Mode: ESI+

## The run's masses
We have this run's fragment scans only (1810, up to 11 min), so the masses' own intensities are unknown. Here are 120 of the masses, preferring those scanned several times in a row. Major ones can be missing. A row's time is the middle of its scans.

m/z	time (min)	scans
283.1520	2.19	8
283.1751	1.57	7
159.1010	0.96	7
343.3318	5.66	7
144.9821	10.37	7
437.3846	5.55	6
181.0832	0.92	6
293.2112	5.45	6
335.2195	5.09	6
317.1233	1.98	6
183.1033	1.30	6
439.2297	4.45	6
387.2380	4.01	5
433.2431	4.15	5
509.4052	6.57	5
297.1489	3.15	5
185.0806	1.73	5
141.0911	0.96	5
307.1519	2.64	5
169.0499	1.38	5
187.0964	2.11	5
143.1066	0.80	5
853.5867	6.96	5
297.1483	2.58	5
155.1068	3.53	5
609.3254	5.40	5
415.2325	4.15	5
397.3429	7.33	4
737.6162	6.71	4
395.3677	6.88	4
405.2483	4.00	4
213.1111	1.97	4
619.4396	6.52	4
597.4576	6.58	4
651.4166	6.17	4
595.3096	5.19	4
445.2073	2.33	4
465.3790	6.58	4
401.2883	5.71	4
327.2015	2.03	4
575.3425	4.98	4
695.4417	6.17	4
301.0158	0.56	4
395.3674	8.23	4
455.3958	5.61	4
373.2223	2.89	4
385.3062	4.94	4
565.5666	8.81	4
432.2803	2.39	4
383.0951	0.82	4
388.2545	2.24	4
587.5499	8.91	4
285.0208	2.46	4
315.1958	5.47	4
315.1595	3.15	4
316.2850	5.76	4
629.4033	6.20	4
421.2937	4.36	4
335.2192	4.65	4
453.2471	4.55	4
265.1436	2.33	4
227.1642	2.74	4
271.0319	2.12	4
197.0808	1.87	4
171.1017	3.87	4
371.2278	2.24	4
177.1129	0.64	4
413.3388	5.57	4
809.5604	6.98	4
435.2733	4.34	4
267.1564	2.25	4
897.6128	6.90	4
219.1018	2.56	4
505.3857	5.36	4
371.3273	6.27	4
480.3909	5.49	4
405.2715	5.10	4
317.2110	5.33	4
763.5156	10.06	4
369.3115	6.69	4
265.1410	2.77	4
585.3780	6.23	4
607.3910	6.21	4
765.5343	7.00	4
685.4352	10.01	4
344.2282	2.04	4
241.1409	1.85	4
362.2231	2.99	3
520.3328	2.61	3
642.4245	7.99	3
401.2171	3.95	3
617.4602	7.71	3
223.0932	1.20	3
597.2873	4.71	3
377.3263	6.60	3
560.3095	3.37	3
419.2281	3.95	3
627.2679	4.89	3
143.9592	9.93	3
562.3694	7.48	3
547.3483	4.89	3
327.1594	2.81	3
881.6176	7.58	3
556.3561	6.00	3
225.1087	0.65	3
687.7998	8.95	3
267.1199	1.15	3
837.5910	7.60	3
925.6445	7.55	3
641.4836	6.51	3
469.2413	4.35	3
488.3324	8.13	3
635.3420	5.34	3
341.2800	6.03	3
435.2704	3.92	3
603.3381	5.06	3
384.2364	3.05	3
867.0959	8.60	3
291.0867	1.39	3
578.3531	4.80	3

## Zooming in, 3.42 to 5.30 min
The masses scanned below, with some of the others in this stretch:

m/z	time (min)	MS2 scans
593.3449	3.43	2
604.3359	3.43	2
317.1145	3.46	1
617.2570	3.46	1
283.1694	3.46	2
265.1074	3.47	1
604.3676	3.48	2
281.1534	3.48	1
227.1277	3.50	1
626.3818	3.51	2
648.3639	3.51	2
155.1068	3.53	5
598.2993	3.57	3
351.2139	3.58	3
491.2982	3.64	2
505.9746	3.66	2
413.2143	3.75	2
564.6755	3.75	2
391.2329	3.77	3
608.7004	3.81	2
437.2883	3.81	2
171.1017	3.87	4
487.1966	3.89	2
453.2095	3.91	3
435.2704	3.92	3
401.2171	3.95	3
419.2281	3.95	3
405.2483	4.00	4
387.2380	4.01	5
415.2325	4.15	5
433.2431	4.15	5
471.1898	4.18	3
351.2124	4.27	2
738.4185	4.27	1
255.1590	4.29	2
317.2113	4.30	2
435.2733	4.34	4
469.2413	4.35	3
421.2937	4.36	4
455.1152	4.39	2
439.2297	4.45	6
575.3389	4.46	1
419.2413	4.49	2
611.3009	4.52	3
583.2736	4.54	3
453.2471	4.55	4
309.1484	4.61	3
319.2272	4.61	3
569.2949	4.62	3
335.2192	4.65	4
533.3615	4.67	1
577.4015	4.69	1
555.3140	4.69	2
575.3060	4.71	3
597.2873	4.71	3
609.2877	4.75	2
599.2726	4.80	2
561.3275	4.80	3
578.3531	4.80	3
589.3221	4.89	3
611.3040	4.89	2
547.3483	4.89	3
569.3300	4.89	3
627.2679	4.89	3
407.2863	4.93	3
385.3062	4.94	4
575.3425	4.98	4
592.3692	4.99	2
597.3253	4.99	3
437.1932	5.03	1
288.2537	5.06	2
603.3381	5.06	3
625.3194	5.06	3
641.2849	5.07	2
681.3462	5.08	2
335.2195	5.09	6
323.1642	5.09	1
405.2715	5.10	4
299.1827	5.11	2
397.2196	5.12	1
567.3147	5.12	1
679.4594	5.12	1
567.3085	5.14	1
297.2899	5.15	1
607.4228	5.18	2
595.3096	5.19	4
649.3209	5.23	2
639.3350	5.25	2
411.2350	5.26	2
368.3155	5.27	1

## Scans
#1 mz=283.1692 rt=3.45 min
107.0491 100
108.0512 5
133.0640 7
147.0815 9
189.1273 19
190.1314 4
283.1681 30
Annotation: Likely formula C19H22O2 ([M+H]+, ion C19H23O2+). This scan alone may not settle the call. (p = 0.73).
Peaks:
107.0491 C7H7O+ loss of C12H16O
133.0640 C9H9O+ loss of C10H14O
189.1273 C13H17O+ loss of C6H6O
283.1681 C19H23O2+ (precursor)

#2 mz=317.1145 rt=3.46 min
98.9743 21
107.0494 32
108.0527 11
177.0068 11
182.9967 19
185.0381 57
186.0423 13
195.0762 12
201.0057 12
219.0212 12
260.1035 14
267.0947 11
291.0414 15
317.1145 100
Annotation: Ion formula C19H18NaO3+; adduct and structure open. This ion alone may not settle the call. Some main peaks are unassigned, so the spectrum may be mixed.

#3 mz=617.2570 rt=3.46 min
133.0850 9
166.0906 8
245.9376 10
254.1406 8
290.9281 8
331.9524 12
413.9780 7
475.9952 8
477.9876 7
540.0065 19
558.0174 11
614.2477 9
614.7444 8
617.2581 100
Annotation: Tentative composition C30H42NaO12+. This scan alone may not settle the call.

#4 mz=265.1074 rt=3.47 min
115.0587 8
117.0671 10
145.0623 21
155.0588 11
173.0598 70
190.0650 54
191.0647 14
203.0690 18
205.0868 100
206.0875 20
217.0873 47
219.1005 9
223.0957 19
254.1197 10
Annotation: Ion formula C14H17O5+; adduct and structure open. This scan alone may not settle the call.

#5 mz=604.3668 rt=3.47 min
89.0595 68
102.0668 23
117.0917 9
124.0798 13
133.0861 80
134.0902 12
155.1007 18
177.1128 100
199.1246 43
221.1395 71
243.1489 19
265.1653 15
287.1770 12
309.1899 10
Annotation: Tentative composition C30H54NO11+. This scan alone may not settle the call. (p = 0.90).
Peaks:
89.0595 C4H9O2+
117.0917 C6H13O2+
133.0861 C6H13O3+
265.1653 C12H25O6+
309.1899 C14H29O7+

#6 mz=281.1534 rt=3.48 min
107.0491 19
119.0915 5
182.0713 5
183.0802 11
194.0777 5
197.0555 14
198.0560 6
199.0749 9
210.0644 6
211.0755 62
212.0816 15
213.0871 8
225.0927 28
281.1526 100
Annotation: Ion formula C19H21O2+; adduct and structure open. This scan alone may not settle the call. (p = 0.94).
Peaks:
107.0491 C7H7O+ loss of C12H14O
183.0802 C13H11O+ loss of C6H10O
199.0749 C13H11O2+ loss of C6H10
211.0755 C14H11O2+ loss of C5H10
281.1526 C19H21O2+ (precursor)
Chance of each structure for C19H20O2 [M+H]+:
4-O-Methylhonokiol, C=CCc1ccc(O)c(-c2ccc(OC)c(CC=C)c2)c1, p=0.38
[1,1'-Biphenyl]-4-ol, 2'-methoxy-3,5'-di-2-propenyl-, C=CCc1ccc(OC)c(-c2ccc(O)c(CC=C)c2)c1, p=0.04
2-(2-methoxy-5-prop-2-enylphenyl)-4-prop-2-enylphenol, C=CCc1ccc(O)c(-c2cc(CC=C)ccc2OC)c1, p=0.04
something else, p=0.54

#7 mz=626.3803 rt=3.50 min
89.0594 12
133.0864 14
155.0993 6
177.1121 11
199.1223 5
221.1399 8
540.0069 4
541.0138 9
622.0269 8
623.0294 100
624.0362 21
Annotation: By mass alone: 133.0864 C6H13O3+, 89.0594 C4H9O2+.

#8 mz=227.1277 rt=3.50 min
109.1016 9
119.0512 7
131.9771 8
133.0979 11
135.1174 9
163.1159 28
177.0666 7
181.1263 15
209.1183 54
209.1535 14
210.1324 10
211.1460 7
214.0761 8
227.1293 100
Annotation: Losses from the precursor: H2O to 209.1183. By mass alone: 135.1174 C10H15+, 109.1016 C8H13+.

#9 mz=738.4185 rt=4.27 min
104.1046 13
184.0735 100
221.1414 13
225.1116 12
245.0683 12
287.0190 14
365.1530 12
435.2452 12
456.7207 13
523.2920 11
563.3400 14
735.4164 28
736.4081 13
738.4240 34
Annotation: Unknown.

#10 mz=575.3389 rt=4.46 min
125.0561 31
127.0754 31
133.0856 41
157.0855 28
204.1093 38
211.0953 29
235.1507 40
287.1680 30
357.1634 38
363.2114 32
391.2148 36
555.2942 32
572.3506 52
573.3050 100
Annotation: By mass alone: 127.0754 C7H11O2+.

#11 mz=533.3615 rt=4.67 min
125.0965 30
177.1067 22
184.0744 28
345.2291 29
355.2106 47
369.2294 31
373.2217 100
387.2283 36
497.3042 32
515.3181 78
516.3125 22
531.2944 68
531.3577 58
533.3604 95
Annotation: By mass alone: 125.0965 C8H13O+.

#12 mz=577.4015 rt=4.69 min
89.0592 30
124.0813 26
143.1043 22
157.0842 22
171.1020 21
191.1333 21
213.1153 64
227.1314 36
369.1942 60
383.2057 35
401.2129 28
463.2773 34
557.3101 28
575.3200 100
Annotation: By mass alone: 171.1020 C9H15O3+, 89.0592 C4H9O2+. Possible markers: 89.0592 (polyethylene glycol unit).

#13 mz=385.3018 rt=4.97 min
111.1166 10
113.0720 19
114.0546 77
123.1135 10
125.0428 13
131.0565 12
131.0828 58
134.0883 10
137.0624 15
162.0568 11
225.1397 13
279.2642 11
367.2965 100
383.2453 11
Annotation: By mass alone: 114.0546 C5H8NO2+, 111.1166 C8H15+.

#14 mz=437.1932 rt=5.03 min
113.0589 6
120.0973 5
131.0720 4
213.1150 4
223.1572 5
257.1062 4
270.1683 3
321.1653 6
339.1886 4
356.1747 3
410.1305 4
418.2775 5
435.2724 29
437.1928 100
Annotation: Tentative composition C24H30NaO6+. This scan alone may not settle the call.

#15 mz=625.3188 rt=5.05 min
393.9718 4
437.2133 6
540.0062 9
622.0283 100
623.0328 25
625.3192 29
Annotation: Tentative composition C30H50NaO12+. This ion alone may not settle the call. Some main peaks are unassigned, so the spectrum may be mixed.

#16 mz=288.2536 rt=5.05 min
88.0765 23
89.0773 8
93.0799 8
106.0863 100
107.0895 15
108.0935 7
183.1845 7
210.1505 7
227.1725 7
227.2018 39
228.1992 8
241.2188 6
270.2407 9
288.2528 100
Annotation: [M+H]+ of C16H33NO3; a weak lead is Lauryl diethanolamide, CCCCCCCCCCCC(=O)N(CCO)CCO or something close to it. (p = 0.58).
Peaks:
88.0765 C4H10NO+
106.0863 C4H12NO2+ loss of C12H22O
288.2528 C16H34NO3+ (precursor)

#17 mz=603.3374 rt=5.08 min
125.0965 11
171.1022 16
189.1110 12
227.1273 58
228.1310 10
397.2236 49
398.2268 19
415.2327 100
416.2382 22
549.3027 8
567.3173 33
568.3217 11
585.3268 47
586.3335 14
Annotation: Tentative composition C30H51O12+.
Peaks:
125.0965 C8H13O+
171.1022 C9H15O3+
227.1273 C12H19O4+
397.2236 C21H33O7+
415.2327 C21H35O8+ loss of C9H16O4
567.3173 C30H47O10+ loss of 2 H2O
585.3268 C30H49O11+ loss of H2O
586.3335 C30H50O11+•

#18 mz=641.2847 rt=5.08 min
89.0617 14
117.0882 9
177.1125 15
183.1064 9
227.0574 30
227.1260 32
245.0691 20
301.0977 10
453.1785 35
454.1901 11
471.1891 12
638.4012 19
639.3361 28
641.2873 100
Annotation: No confident match or formula.

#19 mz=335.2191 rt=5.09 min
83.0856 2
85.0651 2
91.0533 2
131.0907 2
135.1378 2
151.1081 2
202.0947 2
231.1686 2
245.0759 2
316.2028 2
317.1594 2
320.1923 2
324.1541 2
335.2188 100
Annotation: Tentative composition C18H32NaO4+. This scan alone may not settle the call.

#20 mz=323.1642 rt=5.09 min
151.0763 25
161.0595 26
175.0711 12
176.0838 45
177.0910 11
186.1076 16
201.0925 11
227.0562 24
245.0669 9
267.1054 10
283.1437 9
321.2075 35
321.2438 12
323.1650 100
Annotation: Tentative composition C21H23O3+. This scan alone may not settle the call.

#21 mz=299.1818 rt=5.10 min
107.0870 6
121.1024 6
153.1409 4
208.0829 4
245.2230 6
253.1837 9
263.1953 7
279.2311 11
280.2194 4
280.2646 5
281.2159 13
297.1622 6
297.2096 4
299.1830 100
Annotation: Not annotated.

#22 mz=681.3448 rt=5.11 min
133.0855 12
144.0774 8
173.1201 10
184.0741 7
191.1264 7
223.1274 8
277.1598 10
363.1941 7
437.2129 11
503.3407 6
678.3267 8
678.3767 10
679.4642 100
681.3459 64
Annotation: No confident match or formula.

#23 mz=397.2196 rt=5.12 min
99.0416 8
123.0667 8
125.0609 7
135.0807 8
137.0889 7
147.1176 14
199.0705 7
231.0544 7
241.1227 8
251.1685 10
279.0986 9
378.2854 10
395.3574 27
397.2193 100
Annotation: By mass alone: 135.0807 C9H11O+.

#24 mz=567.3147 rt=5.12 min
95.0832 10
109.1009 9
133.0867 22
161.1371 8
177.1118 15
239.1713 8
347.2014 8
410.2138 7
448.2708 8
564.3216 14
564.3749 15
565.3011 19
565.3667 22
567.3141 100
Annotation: Tentative composition C28H48NaO10+. This scan alone may not settle the call.

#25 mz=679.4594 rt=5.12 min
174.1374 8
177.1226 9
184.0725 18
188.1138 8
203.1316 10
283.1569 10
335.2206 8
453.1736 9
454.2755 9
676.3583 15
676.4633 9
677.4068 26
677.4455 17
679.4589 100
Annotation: No annotation.

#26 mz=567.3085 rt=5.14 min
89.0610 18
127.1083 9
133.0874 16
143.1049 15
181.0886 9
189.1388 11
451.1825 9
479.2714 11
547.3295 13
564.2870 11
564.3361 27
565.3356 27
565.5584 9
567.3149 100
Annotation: Unknown.

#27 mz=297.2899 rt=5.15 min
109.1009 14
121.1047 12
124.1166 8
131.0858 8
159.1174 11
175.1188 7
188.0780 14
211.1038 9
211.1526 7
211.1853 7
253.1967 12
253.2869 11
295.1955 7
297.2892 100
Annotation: Tentative composition C18H37N2O+.

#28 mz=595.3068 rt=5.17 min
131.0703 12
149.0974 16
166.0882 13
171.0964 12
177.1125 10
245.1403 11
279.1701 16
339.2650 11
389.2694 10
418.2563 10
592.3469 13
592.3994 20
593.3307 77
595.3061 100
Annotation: By mass alone: 131.0703 C6H11O3+.

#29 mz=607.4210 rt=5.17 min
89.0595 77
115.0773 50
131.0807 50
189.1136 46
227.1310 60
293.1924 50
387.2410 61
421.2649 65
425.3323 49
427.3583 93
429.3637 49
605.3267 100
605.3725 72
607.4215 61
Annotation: Tentative composition C35H59O8+. This scan alone may not settle the call. Some main peaks are unassigned, so the spectrum may be mixed.

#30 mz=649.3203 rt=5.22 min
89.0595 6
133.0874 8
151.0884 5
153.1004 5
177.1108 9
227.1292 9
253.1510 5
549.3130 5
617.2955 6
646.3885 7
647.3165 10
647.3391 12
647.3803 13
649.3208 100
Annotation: Losses from the precursor: CH4O to 617.2955. By mass alone: 89.0595 C4H9O2+. Possible markers: 89.0595 (polyethylene glycol unit).

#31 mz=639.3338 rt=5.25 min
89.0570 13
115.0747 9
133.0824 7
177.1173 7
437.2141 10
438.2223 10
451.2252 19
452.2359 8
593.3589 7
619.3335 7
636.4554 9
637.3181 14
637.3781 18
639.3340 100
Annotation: Tentative composition C31H52NaO12+. This scan alone may not settle the call.

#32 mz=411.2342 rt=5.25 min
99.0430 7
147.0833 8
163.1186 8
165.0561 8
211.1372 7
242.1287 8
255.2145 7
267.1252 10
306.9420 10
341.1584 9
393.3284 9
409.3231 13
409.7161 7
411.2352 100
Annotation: Tentative composition C20H36NaO7+. This ion alone may not settle the call.

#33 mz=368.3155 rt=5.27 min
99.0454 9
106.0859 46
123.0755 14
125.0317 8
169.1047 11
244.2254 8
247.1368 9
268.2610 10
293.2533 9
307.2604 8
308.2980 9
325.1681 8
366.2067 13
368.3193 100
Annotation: By mass alone: 106.0859 C4H12NO2+.

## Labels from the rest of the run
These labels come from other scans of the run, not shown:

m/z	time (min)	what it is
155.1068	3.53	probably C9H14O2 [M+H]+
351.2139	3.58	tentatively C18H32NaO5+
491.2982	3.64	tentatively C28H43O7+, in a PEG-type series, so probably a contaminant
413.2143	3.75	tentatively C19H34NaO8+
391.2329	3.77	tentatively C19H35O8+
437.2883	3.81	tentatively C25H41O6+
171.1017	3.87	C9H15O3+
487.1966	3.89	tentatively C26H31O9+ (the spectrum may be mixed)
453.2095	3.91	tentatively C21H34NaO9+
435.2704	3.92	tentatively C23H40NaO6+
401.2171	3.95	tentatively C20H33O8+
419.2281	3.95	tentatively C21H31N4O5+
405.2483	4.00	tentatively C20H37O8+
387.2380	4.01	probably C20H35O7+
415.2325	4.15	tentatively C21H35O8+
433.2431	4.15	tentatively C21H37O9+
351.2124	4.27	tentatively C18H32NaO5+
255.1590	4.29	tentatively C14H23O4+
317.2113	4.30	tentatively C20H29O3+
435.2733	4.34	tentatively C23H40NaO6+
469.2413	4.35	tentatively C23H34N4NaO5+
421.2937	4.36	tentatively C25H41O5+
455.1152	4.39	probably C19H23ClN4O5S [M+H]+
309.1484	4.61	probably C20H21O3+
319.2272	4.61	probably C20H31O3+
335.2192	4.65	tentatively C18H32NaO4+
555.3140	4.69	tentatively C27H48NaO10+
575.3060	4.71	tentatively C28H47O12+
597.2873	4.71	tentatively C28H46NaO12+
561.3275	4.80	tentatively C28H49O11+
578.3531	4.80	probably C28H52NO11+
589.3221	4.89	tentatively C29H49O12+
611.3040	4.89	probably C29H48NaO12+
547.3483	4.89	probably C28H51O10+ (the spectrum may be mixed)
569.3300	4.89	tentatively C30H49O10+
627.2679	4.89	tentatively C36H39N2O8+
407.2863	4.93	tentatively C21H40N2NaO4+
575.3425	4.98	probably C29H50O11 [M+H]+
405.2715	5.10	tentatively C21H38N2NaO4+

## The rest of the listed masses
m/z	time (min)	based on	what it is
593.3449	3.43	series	likely an ethoxylated polymer, one of a series 44.026 Da apart in neutral mass
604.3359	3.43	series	likely an ethoxylated polymer, one of a series 44.026 Da apart in neutral mass
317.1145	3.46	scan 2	probably C19H18NaO3+ (the spectrum may be mixed)
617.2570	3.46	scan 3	tentatively C30H42NaO12+
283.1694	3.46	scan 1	probably C19H22O2 [M+H]+
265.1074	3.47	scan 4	probably C14H17O5+
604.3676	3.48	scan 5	tentatively C30H54NO11+, in a PEG-type series, so probably a contaminant
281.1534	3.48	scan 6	probably C19H21O2+
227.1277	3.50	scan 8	unlabelled
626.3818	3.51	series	likely an ethoxylated polymer, one of a series 44.026 Da apart in neutral mass
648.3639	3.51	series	likely an ethoxylated polymer, one of a series 44.026 Da apart in neutral mass
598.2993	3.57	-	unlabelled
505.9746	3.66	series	likely an ethoxylated polymer, one of a series 44.026 Da apart in neutral mass
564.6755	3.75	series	likely an ethoxylated polymer, one of a series 44.026 Da apart in neutral mass
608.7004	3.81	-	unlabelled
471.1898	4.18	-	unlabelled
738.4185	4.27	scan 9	unlabelled
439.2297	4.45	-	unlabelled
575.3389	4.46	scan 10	unlabelled
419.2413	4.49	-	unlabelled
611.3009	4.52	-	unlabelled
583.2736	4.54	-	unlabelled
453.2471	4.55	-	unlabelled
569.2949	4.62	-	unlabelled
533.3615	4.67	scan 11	unlabelled
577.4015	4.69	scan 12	unlabelled
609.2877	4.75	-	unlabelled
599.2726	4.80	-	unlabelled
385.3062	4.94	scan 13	unlabelled
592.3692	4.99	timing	probably [M+NH4]+ of the molecule that gives 575.3425 (C29H50O11)
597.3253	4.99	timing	probably [M+Na]+ of the molecule that gives 575.3425 (C29H50O11)
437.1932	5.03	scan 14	tentatively C24H30NaO6+
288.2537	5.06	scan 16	tentatively Lauryl diethanolamide or an isomer, C16H33NO3 [M+H]+, usually a lab contaminant
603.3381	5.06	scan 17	tentatively C30H51O12+
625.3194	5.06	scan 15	tentatively C30H50NaO12+ (the spectrum may be mixed)
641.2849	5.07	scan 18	unlabelled
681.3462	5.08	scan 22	unlabelled
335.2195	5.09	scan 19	tentatively C18H32NaO4+
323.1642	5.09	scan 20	tentatively C21H23O3+
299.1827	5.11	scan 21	unlabelled
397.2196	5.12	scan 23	unlabelled
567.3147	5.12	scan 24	tentatively C28H48NaO10+
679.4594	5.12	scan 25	unlabelled
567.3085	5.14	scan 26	unlabelled
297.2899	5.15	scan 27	tentatively C18H37N2O+
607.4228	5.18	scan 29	tentatively C35H59O8+ (the spectrum may be mixed)
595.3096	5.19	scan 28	unlabelled
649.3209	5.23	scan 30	unlabelled
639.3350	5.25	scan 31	tentatively C31H52NaO12+
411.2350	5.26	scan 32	tentatively C20H36NaO7+
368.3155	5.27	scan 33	unlabelled

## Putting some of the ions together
- At 4.98 min, 3 masses probably come from one molecule, C29H50O11: 575.3425 [M+H]+, 597.3253 [M+Na]+ and 592.3692 [M+NH4]+.